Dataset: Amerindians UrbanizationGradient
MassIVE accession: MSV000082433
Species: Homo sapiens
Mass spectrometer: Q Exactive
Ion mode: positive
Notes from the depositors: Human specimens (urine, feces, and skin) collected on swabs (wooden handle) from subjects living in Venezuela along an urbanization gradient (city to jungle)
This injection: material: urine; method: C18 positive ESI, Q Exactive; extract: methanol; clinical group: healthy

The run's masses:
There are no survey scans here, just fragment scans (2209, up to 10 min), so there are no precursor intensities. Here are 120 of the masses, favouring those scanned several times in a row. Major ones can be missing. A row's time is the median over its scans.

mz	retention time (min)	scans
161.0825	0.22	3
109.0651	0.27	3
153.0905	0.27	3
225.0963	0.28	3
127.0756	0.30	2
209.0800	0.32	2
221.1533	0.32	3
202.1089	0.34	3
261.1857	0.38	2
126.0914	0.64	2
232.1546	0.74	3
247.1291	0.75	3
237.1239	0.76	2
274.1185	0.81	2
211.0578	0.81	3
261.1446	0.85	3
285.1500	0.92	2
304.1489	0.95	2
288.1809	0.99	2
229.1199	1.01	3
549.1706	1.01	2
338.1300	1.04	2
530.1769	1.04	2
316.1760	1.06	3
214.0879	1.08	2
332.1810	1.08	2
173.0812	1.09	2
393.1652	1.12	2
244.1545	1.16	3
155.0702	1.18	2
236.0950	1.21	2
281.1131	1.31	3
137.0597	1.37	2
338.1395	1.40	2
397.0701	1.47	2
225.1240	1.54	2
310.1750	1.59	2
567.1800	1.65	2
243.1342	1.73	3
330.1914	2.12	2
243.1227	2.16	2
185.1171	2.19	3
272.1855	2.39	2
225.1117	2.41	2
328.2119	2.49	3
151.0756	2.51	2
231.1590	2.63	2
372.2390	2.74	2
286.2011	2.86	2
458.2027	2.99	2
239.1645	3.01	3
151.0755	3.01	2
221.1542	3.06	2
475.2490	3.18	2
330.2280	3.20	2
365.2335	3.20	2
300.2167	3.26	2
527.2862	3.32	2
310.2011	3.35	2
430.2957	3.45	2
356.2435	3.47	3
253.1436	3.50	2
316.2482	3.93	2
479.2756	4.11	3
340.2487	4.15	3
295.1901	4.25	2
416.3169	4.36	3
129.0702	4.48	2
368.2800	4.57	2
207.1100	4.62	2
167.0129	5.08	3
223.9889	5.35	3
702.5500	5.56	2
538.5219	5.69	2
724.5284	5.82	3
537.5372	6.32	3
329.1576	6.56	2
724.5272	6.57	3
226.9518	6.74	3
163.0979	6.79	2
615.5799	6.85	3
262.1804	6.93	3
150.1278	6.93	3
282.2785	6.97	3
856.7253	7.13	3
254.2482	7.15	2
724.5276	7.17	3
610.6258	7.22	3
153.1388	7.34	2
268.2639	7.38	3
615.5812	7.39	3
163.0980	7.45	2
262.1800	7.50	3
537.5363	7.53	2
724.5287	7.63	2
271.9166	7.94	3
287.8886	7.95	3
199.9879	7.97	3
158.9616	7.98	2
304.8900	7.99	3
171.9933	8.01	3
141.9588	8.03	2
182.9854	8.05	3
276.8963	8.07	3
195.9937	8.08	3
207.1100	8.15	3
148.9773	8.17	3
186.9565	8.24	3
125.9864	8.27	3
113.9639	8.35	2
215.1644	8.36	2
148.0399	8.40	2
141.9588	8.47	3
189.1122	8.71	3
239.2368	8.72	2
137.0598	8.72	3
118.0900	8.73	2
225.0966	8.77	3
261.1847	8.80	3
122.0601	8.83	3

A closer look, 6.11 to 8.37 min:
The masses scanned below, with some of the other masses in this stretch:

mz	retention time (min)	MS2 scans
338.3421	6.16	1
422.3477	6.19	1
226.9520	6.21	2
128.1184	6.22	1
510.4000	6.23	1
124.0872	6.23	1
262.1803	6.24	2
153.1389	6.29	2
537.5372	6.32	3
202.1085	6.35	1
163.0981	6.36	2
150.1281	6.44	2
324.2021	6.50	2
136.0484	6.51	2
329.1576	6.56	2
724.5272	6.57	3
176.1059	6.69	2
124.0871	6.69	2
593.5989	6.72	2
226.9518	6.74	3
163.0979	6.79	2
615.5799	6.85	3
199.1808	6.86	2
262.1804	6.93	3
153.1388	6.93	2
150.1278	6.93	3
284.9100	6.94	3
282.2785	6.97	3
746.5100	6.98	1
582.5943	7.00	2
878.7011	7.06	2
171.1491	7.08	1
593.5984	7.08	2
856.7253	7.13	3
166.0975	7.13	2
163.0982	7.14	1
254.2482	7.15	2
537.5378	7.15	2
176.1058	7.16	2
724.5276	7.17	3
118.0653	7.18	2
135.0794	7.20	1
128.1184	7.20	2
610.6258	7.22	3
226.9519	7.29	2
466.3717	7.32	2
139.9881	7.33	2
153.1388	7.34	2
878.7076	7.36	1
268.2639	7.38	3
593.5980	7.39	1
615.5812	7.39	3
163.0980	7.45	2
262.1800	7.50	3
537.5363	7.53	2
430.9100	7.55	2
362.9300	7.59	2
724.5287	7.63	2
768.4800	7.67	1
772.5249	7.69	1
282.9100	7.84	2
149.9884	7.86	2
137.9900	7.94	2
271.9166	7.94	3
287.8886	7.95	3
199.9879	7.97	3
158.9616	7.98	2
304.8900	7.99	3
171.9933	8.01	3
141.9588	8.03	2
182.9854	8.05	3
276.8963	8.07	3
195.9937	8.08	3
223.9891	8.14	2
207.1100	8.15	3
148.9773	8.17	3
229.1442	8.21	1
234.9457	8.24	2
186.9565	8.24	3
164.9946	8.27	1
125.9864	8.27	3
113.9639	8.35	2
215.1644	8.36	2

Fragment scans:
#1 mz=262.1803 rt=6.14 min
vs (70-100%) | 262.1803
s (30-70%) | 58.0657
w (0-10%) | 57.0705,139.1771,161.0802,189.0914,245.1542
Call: The ion is C16H24NO2+.
Peak assignments: m/z 262.1803 C16H24NO2+ precursor | m/z 245.1542 C16H21O2+ (loss of NH3) | m/z 189.0914 C12H13O2+ (loss of C4H11N) | m/z 58.0657 C3H8N+ | m/z 57.0705 C4H9+

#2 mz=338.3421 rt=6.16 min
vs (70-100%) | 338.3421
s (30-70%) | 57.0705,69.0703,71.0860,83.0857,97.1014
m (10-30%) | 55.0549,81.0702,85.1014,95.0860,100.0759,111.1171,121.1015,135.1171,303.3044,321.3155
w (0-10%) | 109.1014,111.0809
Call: C22H43NO, seen as [M+H]+: FA 22:1 amide. Compound class: fatty acid amide.
Peak assignments: m/z 338.3421 C22H44NO+ precursor | m/z 321.3155 C22H41O+ (loss of NH3) | m/z 303.3044 C22H39+ (loss of H2O + NH3) | m/z 135.1171 C10H15+ | m/z 121.1015 C9H13+ | m/z 111.1171 C8H15+ | m/z 111.0809 C7H11O+ | m/z 109.1014 C8H13+ | m/z 100.0759 C5H10NO+ | m/z 97.1014 C7H13+ | m/z 95.0860 C7H11+ | m/z 85.1014 C6H13+ | m/z 83.0857 C6H11+ | m/z 81.0702 C6H9+ | m/z 71.0860 C5H11+ | m/z 69.0703 C5H9+ | m/z 57.0705 C4H9+ | m/z 55.0549 C4H7+

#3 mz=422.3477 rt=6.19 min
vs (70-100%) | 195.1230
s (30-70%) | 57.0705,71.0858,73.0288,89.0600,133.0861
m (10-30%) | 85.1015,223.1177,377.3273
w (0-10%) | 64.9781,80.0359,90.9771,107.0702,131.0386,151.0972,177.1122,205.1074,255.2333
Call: C22H48NO6+; most likely C22H44O6 as [M+NH4]+. No structure assigned. Class: Carboxylic acids and derivatives.
Peak assignments: m/z 377.3273 C21H45O5+ (loss of CH3NO) | m/z 223.1177 C9H19O6+ | m/z 205.1074 C9H17O5+ | m/z 195.1230 C8H19O5+ | m/z 151.0972 C6H15O4+ | m/z 107.0702 C4H11O3+ | m/z 85.1015 C6H13+ | m/z 73.0288 C3H5O2+ | m/z 71.0858 C5H11+ | m/z 57.0705 C4H9+
Structure candidates for C22H44O6 [M+NH4]+, most likely first: CCCCCCCCCCCCCOCCOCCOCCOCCOC=O (in silico) 0.20 | something else 0.80

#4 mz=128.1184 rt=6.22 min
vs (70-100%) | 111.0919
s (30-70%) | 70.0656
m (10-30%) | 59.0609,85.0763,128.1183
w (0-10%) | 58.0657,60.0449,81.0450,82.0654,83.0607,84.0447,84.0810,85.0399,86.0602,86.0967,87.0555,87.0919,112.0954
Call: The ion is C6H14N3+.
Peak assignments: m/z 128.1183 C6H14N3+ precursor | m/z 111.0919 C6H11N2+ (loss of NH3) | m/z 86.0967 C5H12N+ (loss of CH2N2) | m/z 85.0763 C4H9N2+ (loss of C2H5N) | m/z 83.0607 C4H7N2+ (loss of C2H7N) | m/z 70.0656 C4H8N+ (loss of C2H6N2) | m/z 59.0609 C2H7N2+ (loss of C4H7N) | m/z 58.0657 C3H8N+ (loss of C3H6N2)
Structure candidates for C6H13N3 [M+H]+, most likely first: 2-(2-methyl-4,5-dihydroimidazol-1-yl)ethanamine, CC1=NCCN1CCN 0.10 | something else 0.90

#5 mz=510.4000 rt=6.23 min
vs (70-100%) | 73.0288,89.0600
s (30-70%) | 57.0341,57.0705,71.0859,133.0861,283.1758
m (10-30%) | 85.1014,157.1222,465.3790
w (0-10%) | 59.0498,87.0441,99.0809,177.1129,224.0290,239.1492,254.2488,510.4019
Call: C26H56NO8+; most likely C26H52O8 as [M+NH4]+. No structure assigned. Class: Carboxylic acids and derivatives.
Peak assignments: m/z 510.4019 C26H56NO8+ precursor | m/z 465.3790 C25H53O7+ (loss of CH3NO) | m/z 283.1758 C12H27O7+ | m/z 254.2488 C16H32NO+ | m/z 239.1492 C10H23O6+ | m/z 177.1129 C8H17O4+ | m/z 157.1222 C9H17O2+ | m/z 133.0861 C6H13O3+ | m/z 99.0809 C6H11O+ | m/z 89.0600 C4H9O2+ | m/z 87.0441 C4H7O2+ | m/z 85.1014 C6H13+ | m/z 73.0288 C3H5O2+ | m/z 71.0859 C5H11+ | m/z 59.0498 C3H7O+ | m/z 57.0705 C4H9+ | m/z 57.0341 C3H5O+
Structure candidates for C26H52O8 [M+NH4]+, most likely first: CCCCCCCCCCCCCOCCOCCOCCOCCOCCOCCOC=O (in silico) 0.05 | CCCCCCCCCCCCCC(=O)OCCOCCOCCOCCOCCOCCO 0.05 | something else 0.90

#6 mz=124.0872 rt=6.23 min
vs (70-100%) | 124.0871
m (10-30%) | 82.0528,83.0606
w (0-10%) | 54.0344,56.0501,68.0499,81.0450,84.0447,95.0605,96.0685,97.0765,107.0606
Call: The ion is C6H10N3+.
Peak assignments: m/z 124.0871 C6H10N3+ precursor | m/z 107.0606 C6H7N2+ (loss of NH3) | m/z 97.0765 C5H9N2+ (loss of HCN) | m/z 95.0605 C5H7N2+ (loss of CH3N) | m/z 83.0606 C4H7N2+ (loss of C2H3N) | m/z 81.0450 C4H5N2+ (loss of C2H5N) | m/z 68.0499 C4H6N+ (loss of C2H4N2) | m/z 56.0501 C3H6N+ (loss of C3H4N2) | m/z 54.0344 C3H4N+ (loss of C3H6N2)

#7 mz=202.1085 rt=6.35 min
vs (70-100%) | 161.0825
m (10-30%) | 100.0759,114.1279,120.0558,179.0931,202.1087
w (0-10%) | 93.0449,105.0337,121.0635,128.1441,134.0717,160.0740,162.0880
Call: The ion is C10H12N5+.
Peak assignments: m/z 202.1087 C10H12N5+ precursor | m/z 161.0825 C8H9N4+ (loss of C2H3N) | m/z 120.0558 C6H6N3+ (loss of C4H6N2)

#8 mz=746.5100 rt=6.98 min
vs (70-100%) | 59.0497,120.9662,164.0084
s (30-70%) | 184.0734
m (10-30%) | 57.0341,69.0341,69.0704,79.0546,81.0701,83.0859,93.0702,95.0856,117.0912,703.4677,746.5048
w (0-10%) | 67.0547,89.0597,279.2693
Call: The ion is C41H74NNaO7P+. Class: Glycerophospholipids.
Peak assignments: m/z 746.5048 C41H74NNaO7P+ precursor | m/z 703.4677 C39H69NaO7P+ (loss of C2H5N) | m/z 279.2693 C19H35O+ | m/z 164.0084 C2H8NNaO4P+ | m/z 117.0912 C6H13O2+ | m/z 95.0856 C7H11+ | m/z 93.0702 C7H9+ | m/z 83.0859 C6H11+ | m/z 81.0701 C6H9+ | m/z 79.0546 C6H7+ | m/z 69.0704 C5H9+ | m/z 69.0341 C4H5O+ | m/z 67.0547 C5H7+ | m/z 59.0497 C3H7O+ | m/z 57.0341 C3H5O+

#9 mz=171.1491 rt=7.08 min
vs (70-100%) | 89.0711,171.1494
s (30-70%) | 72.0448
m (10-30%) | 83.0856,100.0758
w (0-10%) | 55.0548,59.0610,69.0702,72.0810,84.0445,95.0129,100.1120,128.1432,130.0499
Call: [M+H]+ of C9H18N2O; a weak lead is 3-Cyclohexyl-1,1-dimethylurea, CN(C)C(=O)NC1CCCCC1 or something close to it.
Peak assignments: m/z 171.1494 C9H19N2O+ precursor | m/z 128.1432 C8H18N+ (loss of HNCO) | m/z 100.0758 C5H10NO+ (loss of C4H9N) | m/z 89.0711 C3H9N2O+ (loss of C6H10) | m/z 84.0445 C4H6NO+ (loss of C5H13N) | m/z 83.0856 C6H11+ (loss of C3H8N2O) | m/z 72.0448 C3H6NO+ (loss of C6H13N) | m/z 69.0702 C5H9+ | m/z 55.0548 C4H7+
Structure candidates for C9H18N2O [M+H]+, most likely first: 3-Cyclohexyl-1,1-dimethylurea, CN(C)C(=O)NC1CCCCC1 0.45 | something else 0.55

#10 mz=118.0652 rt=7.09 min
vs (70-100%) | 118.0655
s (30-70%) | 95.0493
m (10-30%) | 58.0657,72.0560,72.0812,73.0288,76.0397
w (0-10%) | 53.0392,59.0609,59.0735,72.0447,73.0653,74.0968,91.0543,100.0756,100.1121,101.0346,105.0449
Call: The ion is C8H8N+.

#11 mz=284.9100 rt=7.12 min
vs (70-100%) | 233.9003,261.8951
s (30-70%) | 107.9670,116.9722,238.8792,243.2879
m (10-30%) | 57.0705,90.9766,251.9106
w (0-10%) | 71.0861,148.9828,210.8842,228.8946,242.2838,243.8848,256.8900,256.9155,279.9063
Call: Reads as inorganic or metal-containing ion.

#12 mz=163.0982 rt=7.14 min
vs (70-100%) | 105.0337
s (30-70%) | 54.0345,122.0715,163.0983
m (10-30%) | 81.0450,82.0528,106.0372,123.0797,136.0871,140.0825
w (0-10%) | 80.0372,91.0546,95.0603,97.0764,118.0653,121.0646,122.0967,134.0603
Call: The ion is C8H11N4+.
Peak assignments: m/z 163.0983 C8H11N4+ precursor | m/z 136.0871 C7H10N3+ (loss of HCN) | m/z 123.0797 C6H9N3+• | m/z 122.0715 C6H8N3+ (loss of C2H3N) | m/z 95.0603 C5H7N2+ (loss of C3H4N2) | m/z 81.0450 C4H5N2+ (loss of C4H6N2) | m/z 54.0345 C3H4N+

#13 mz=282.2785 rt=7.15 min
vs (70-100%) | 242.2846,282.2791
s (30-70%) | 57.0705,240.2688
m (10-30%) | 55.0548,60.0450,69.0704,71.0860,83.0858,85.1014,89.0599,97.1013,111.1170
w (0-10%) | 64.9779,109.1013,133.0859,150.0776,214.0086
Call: Best ion formula, uncertain: C18H36NO+.
Peak assignments: m/z 282.2791 C18H36NO+ precursor | m/z 240.2688 C16H34N+ (loss of C2H2O) | m/z 111.1170 C8H15+ | m/z 97.1013 C7H13+ | m/z 85.1014 C6H13+ | m/z 83.0858 C6H11+ | m/z 71.0860 C5H11+ | m/z 69.0704 C5H9+ | m/z 60.0450 C2H6NO+ | m/z 57.0705 C4H9+ | m/z 55.0548 C4H7+
Structure candidates for C18H37NO2 [M+H-H2O]+, most likely first: N-[(2S,3R)-3-hydroxyhexadecan-2-yl]acetamide, CCCCCCCCCCCCCC(O)C(C)NC(C)=O 0.13 | N-(16-hydroxyhexadecyl)acetamide, CC(=O)NCCCCCCCCCCCCCCCCO 0.05 | N-(1-hydroxyhexadecan-2-yl)acetamide, CCCCCCCCCCCCCCC(CO)NC(C)=O 0.03 | something else 0.79

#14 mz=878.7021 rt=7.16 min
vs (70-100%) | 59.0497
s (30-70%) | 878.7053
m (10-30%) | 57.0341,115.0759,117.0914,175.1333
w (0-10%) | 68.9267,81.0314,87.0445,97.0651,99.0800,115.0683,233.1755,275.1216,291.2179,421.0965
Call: Tentatively the lipid HexCer 44:1;O3 (C50H97NO9, [M+Na]+). This ion alone may not settle the call.
Peak assignments: m/z 878.7053 C50H97NNaO9+ precursor | m/z 291.2179 C15H31O5+ | m/z 233.1755 C12H25O4+ | m/z 175.1333 C9H19O3+ | m/z 117.0914 C6H13O2+ | m/z 115.0759 C6H11O2+ | m/z 99.0800 C6H11O+ | m/z 97.0651 C6H9O+ | m/z 87.0445 C4H7O2+ | m/z 59.0497 C3H7O+ | m/z 57.0341 C3H5O+

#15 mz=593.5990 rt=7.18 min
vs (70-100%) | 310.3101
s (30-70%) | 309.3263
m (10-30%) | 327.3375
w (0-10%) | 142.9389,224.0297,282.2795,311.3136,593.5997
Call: Likely CCCCCCCCCCCCCCCCCC(=O)NCCNC(=O)CCCCCCCCCCCCCCCCC or a close isomer (C38H76N2O2, [M+H]+). Class: Fatty Acyls.
Peak assignments: m/z 593.5997 C38H77N2O2+ precursor | m/z 327.3375 C20H43N2O+ | m/z 310.3101 C20H40NO+ | m/z 309.3263 C20H41N2+

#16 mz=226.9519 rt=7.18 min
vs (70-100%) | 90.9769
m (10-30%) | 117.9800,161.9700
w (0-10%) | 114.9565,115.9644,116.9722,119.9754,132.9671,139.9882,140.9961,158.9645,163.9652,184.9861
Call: Reads as salt cluster ion.

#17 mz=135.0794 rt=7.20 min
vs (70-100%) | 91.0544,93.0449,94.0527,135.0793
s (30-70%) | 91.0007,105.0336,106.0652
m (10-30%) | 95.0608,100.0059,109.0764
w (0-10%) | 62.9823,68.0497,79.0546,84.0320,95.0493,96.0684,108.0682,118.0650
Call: Small ions: 106.0652 C7H8N+, 95.0608 C5H7N2+, 95.0493 C6H7O+, 93.0449 C5H5N2+, 91.0544 C7H7+. Often a marker: 91.0544 (benzyl or tropylium); isomers are possible. No confident formula. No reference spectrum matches.

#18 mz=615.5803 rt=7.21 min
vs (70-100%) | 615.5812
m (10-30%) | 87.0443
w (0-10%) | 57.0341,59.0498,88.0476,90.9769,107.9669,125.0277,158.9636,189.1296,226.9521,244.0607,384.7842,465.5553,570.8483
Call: Likely CCCCCCCCCCCCCCCCCC(=O)NCCNC(=O)CCCCCCCCCCCCCCCCC or a close isomer (C38H76N2O2, [M+Na]+). Class: Fatty Acyls. This ion alone may not settle the call.
Peak assignments: m/z 615.5812 C38H76N2NaO2+ precursor | m/z 87.0443 C4H7O2+ | m/z 59.0498 C3H7O+ | m/z 57.0341 C3H5O+

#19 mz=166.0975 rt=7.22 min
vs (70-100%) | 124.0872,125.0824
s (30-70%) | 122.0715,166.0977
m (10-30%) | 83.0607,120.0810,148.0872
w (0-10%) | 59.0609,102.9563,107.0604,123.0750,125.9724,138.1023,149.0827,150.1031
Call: C8H12N3O+; most likely C8H11N3O as [M+H]+. No structure assigned.
Peak assignments: m/z 166.0977 C8H12N3O+ precursor | m/z 148.0872 C8H10N3+ (loss of H2O) | m/z 124.0872 C6H10N3+ (loss of C2H2O) | m/z 122.0715 C6H8N3+ (loss of C2H4O) | m/z 107.0604 C6H7N2+ (loss of C2H5NO) | m/z 83.0607 C4H7N2+ (loss of C4H5NO) | m/z 59.0609 C2H7N2+
Structure candidates for C8H11N3O [M+H]+, most likely first: N-[(2-methylpyrimidin-4-yl)methyl]acetamide, CC(=O)NCc1ccnc(C)n1 0.05 | CC(=O)Cc1cnc(C)nc1N (in silico) 0.05 | Cc1ncc(CCC=O)c(N)n1 (in silico) 0.03 | something else 0.87

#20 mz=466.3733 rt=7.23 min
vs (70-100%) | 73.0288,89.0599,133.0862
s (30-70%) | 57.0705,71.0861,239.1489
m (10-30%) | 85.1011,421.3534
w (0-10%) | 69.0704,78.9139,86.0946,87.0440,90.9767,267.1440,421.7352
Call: C24H52NO7+; most likely C24H48O7 as [M+NH4]+. No structure assigned. Class: Carboxylic acids and derivatives. A better scan would help confirm this.
Peak assignments: m/z 421.3534 C23H49O6+ (loss of CH3NO) | m/z 267.1440 C11H23O7+ | m/z 239.1489 C10H23O6+ | m/z 87.0440 C4H7O2+ | m/z 85.1011 C6H13+ | m/z 73.0288 C3H5O2+ | m/z 71.0861 C5H11+ | m/z 69.0704 C5H9+ | m/z 57.0705 C4H9+
Structure candidates for C24H48O7 [M+NH4]+, most likely first: CCCCCCCCCCCCCC(=O)OCCOCCOCCOCCOCCO 0.05 | CCCCCCCCCCCCCOCCOCCOCCOCCOCCOC=O (in silico) 0.05 | CCCCCCCCCCCCOCCOCCOCCOCCOCCOC(C)=O 0.03 | something else 0.87

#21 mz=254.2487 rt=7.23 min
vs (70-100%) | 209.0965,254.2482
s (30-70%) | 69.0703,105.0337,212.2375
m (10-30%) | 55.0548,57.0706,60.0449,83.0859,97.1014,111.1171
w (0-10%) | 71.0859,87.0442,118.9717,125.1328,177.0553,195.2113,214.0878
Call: The ion is C16H32NO+. A better scan would help confirm this.
Peak assignments: m/z 254.2482 C16H32NO+ precursor | m/z 212.2375 C14H30N+ (loss of C2H2O) | m/z 125.1328 C9H17+ | m/z 111.1171 C8H15+ | m/z 97.1014 C7H13+ | m/z 83.0859 C6H11+ | m/z 71.0859 C5H11+ | m/z 69.0703 C5H9+ | m/z 60.0449 C2H6NO+ | m/z 57.0706 C4H9+ | m/z 55.0548 C4H7+
Structure candidates, most likely first: N-(3-hydroxytetradecan-2-yl)acetamide, CCCCCCCCCCCC(O)C(C)NC(C)=O as [M+H-H2O]+ 0.19 | N-[(Z)-tetradec-9-enyl]acetamide, CCCCC=CCCCCCCCCNC(C)=O as [M+H]+ 0.12 | something else 0.69

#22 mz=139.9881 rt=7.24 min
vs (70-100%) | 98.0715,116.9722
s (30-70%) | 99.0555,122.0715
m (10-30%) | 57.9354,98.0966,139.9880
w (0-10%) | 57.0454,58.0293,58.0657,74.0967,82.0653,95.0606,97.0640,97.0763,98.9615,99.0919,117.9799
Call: Reads as inorganic or metal-containing ion. A better scan would help confirm this.

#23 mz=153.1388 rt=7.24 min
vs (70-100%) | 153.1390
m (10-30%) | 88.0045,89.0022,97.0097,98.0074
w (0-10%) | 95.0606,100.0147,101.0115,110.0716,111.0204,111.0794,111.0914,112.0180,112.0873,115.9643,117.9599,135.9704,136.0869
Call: Best ion formula, uncertain: C9H17N2+. This ion alone may not settle the call.

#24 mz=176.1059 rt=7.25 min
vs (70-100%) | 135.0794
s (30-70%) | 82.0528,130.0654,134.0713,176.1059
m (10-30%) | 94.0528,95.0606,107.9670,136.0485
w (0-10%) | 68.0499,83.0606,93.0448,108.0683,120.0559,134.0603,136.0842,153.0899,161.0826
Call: Small ions: 134.0713 C7H8N3+, 130.0654 C9H8N+, 120.0559 C6H6N3+, 68.0499 C4H6N+. Often a marker: 130.0654 (indole methylene); isomers are possible. No confident formula. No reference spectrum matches.

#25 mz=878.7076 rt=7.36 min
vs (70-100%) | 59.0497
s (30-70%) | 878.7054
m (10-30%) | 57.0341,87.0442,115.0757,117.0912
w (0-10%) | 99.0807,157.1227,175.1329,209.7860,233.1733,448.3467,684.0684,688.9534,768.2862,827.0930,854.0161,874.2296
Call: Small ions: 117.0912 C6H13O2+, 115.0757 C6H11O2+, 87.0442 C4H7O2+, 59.0497 C3H7O+, 57.0341 C3H5O+. No confident formula. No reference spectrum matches.

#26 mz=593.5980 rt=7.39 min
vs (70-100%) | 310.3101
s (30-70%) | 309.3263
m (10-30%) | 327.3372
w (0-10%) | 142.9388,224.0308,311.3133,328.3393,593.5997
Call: Comes out with scan 18, and the two masses fit one molecule, C38H76N2O2, as [M+Na]+ there and [M+H]+ here. Likely CCCCCCCCCCCCCCCCCC(=O)NCCNC(=O)CCCCCCCCCCCCCCCCC or a close isomer (C38H76N2O2, [M+H]+). Class: Fatty Acyls.
Peak assignments: m/z 593.5997 C38H77N2O2+ precursor | m/z 327.3372 C20H43N2O+ | m/z 310.3101 C20H40NO+ | m/z 309.3263 C20H41N2+

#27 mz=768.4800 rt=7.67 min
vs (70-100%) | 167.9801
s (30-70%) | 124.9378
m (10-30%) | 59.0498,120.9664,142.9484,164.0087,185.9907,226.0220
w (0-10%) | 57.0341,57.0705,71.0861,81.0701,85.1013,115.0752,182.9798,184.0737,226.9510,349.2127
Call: Tentatively the lipid PS 33:2 (C39H72NO10P, [M+Na]+).
Peak assignments: m/z 164.0087 C2H8NNaO4P+ | m/z 59.0498 C3H7O+ | m/z 57.0341 C3H5O+

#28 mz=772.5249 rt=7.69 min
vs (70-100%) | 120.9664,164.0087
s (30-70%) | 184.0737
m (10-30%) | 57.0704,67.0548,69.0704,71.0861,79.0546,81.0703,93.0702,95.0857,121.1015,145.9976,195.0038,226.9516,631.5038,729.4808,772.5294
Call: Losses from the precursor: C2H8NO4P to 631.5038. Small ions: 121.1015 C9H13+, 95.0857 C7H11+, 93.0702 C7H9+, 81.0703 C6H9+, 79.0546 C6H7+, 71.0861 C5H11+, 69.0704 C5H9+, 67.0548 C5H7+, 57.0704 C4H9+. No confident formula. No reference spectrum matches.

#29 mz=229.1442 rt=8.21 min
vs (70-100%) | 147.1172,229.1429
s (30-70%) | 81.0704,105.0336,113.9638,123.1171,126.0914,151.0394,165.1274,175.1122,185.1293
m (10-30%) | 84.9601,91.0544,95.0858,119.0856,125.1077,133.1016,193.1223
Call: Tentatively the lipid FA 12:2;O2 (C12H20O4, [M+H]+).
Peak assignments: m/z 229.1429 C12H21O4+ precursor | m/z 193.1223 C12H17O2+ (loss of 2 H2O) | m/z 175.1122 C12H15O+ (loss of 3 H2O) | m/z 165.1274 C11H17O+ (loss of CH2O2 + H2O) | m/z 147.1172 C11H15+ | m/z 133.1016 C10H13+ | m/z 123.1171 C9H15+ | m/z 119.0856 C9H11+ | m/z 105.0336 C7H5O+ | m/z 95.0858 C7H11+ | m/z 91.0544 C7H7+ | m/z 81.0704 C6H9+

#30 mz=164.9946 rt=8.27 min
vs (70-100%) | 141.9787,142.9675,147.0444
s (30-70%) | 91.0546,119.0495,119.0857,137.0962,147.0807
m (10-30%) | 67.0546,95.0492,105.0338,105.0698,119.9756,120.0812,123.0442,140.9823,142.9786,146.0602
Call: No confident formula. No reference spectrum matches.

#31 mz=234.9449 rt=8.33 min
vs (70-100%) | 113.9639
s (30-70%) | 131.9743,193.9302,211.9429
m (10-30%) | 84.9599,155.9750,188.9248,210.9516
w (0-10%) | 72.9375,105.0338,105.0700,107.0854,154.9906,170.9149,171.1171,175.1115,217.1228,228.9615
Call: Likely iron adduct ion: FeC6H8O4Cl+.

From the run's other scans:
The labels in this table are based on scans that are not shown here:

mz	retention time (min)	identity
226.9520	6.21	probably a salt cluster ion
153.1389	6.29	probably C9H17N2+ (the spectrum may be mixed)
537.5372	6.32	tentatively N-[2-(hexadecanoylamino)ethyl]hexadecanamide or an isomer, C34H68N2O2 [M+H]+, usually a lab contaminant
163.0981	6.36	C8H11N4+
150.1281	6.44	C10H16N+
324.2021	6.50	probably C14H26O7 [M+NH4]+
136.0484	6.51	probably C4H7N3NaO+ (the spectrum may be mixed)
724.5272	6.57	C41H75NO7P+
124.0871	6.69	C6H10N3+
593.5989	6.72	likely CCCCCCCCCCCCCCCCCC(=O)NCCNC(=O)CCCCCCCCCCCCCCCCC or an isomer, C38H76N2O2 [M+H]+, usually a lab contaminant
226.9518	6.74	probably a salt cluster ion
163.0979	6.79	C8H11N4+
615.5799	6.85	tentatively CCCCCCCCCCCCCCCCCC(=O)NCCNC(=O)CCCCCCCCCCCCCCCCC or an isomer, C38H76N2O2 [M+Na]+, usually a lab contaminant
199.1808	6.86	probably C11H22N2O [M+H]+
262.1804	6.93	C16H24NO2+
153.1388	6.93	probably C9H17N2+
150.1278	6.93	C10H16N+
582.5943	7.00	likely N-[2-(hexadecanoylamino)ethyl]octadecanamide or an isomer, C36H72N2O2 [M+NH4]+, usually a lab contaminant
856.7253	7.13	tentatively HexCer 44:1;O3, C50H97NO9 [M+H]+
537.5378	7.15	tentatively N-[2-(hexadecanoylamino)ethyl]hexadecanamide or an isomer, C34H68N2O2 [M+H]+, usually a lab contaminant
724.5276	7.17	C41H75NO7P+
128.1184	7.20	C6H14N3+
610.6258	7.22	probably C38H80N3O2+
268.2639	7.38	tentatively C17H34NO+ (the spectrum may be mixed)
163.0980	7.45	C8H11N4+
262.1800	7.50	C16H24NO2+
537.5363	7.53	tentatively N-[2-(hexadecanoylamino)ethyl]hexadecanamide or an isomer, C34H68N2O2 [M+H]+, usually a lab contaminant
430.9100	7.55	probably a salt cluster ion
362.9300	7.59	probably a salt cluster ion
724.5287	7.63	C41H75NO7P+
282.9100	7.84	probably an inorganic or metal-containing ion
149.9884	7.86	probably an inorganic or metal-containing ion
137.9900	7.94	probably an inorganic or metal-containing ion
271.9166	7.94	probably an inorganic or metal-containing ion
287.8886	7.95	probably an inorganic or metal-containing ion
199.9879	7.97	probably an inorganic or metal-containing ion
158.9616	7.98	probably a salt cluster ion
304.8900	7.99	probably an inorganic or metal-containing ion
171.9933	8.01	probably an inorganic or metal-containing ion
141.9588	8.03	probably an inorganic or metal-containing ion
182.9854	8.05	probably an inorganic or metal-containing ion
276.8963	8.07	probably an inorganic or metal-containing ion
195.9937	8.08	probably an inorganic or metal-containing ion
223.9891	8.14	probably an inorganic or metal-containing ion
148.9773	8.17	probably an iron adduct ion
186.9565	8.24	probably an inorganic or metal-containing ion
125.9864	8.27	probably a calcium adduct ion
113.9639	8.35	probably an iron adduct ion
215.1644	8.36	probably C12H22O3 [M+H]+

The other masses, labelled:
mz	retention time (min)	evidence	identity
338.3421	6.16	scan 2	putatively FA 22:1 amide, C22H43NO [M+H]+, usually a lab contaminant
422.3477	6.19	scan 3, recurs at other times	probably C22H44O6 [M+NH4]+ (perhaps background, or a peak's tail)
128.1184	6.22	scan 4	C6H14N3+
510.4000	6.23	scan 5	probably C26H52O8 [M+NH4]+
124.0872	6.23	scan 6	C6H10N3+
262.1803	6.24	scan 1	C16H24NO2+
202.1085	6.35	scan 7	C10H12N5+
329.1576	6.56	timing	probably [M+Na]+ of the molecule that gives 324.2021 (C14H26O7)
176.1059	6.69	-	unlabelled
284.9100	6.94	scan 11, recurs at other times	probably an inorganic or metal-containing ion (perhaps background, or a peak's tail)
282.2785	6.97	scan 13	tentatively C18H36NO+
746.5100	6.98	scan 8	C41H74NNaO7P+
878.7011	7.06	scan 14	tentatively HexCer 44:1;O3, C50H97NO9 [M+Na]+
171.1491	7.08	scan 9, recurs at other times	tentatively 3-Cyclohexyl-1,1-dimethylurea or an isomer, C9H18N2O [M+H]+ (perhaps background, or a peak's tail)
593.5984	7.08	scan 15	likely CCCCCCCCCCCCCCCCCC(=O)NCCNC(=O)CCCCCCCCCCCCCCCCC or an isomer, C38H76N2O2 [M+H]+, usually a lab contaminant
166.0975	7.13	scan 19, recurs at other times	probably C8H11N3O [M+H]+ (perhaps background, or a peak's tail)
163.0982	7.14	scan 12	C8H11N4+
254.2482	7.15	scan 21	probably C16H32NO+
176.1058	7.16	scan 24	unlabelled
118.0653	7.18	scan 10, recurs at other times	probably C8H8N+ (perhaps background, or a peak's tail)
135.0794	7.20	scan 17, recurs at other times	unlabelled (perhaps background, or a peak's tail)
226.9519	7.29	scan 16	probably a salt cluster ion
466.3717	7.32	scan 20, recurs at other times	probably C24H48O7 [M+NH4]+ (perhaps background, or a peak's tail)
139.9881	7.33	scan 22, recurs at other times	probably an inorganic or metal-containing ion (perhaps background, or a peak's tail)
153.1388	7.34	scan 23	tentatively C9H17N2+
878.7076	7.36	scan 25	unlabelled
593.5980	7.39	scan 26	likely CCCCCCCCCCCCCCCCCC(=O)NCCNC(=O)CCCCCCCCCCCCCCCCC or an isomer, C38H76N2O2 [M+H]+, usually a lab contaminant
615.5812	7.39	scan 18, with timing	probably [M+Na]+ of the molecule that gives 593.5980 (C38H76N2O2), usually a lab contaminant
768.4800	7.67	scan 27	tentatively PS 33:2, C39H72NO10P [M+Na]+
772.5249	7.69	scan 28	unlabelled
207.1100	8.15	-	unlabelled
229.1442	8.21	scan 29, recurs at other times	tentatively FA 12:2;O2, C12H20O4 [M+H]+ (perhaps background, or a peak's tail)
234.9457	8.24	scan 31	probably an iron adduct ion
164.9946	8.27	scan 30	unlabelled

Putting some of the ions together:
- At 6.50 min, 2 masses probably come from one molecule, C14H26O7: 324.2021 [M+NH4]+ and 329.1576 [M+Na]+.
- At 7.39 min, 2 masses probably come from one molecule, likely CCCCCCCCCCCCCCCCCC(=O)NCCNC(=O)CCCCCCCCCCCCCCCCC or an isomer (C38H76N2O2), usually a lab contaminant: 593.5980 [M+H]+ and 615.5812 [M+Na]+.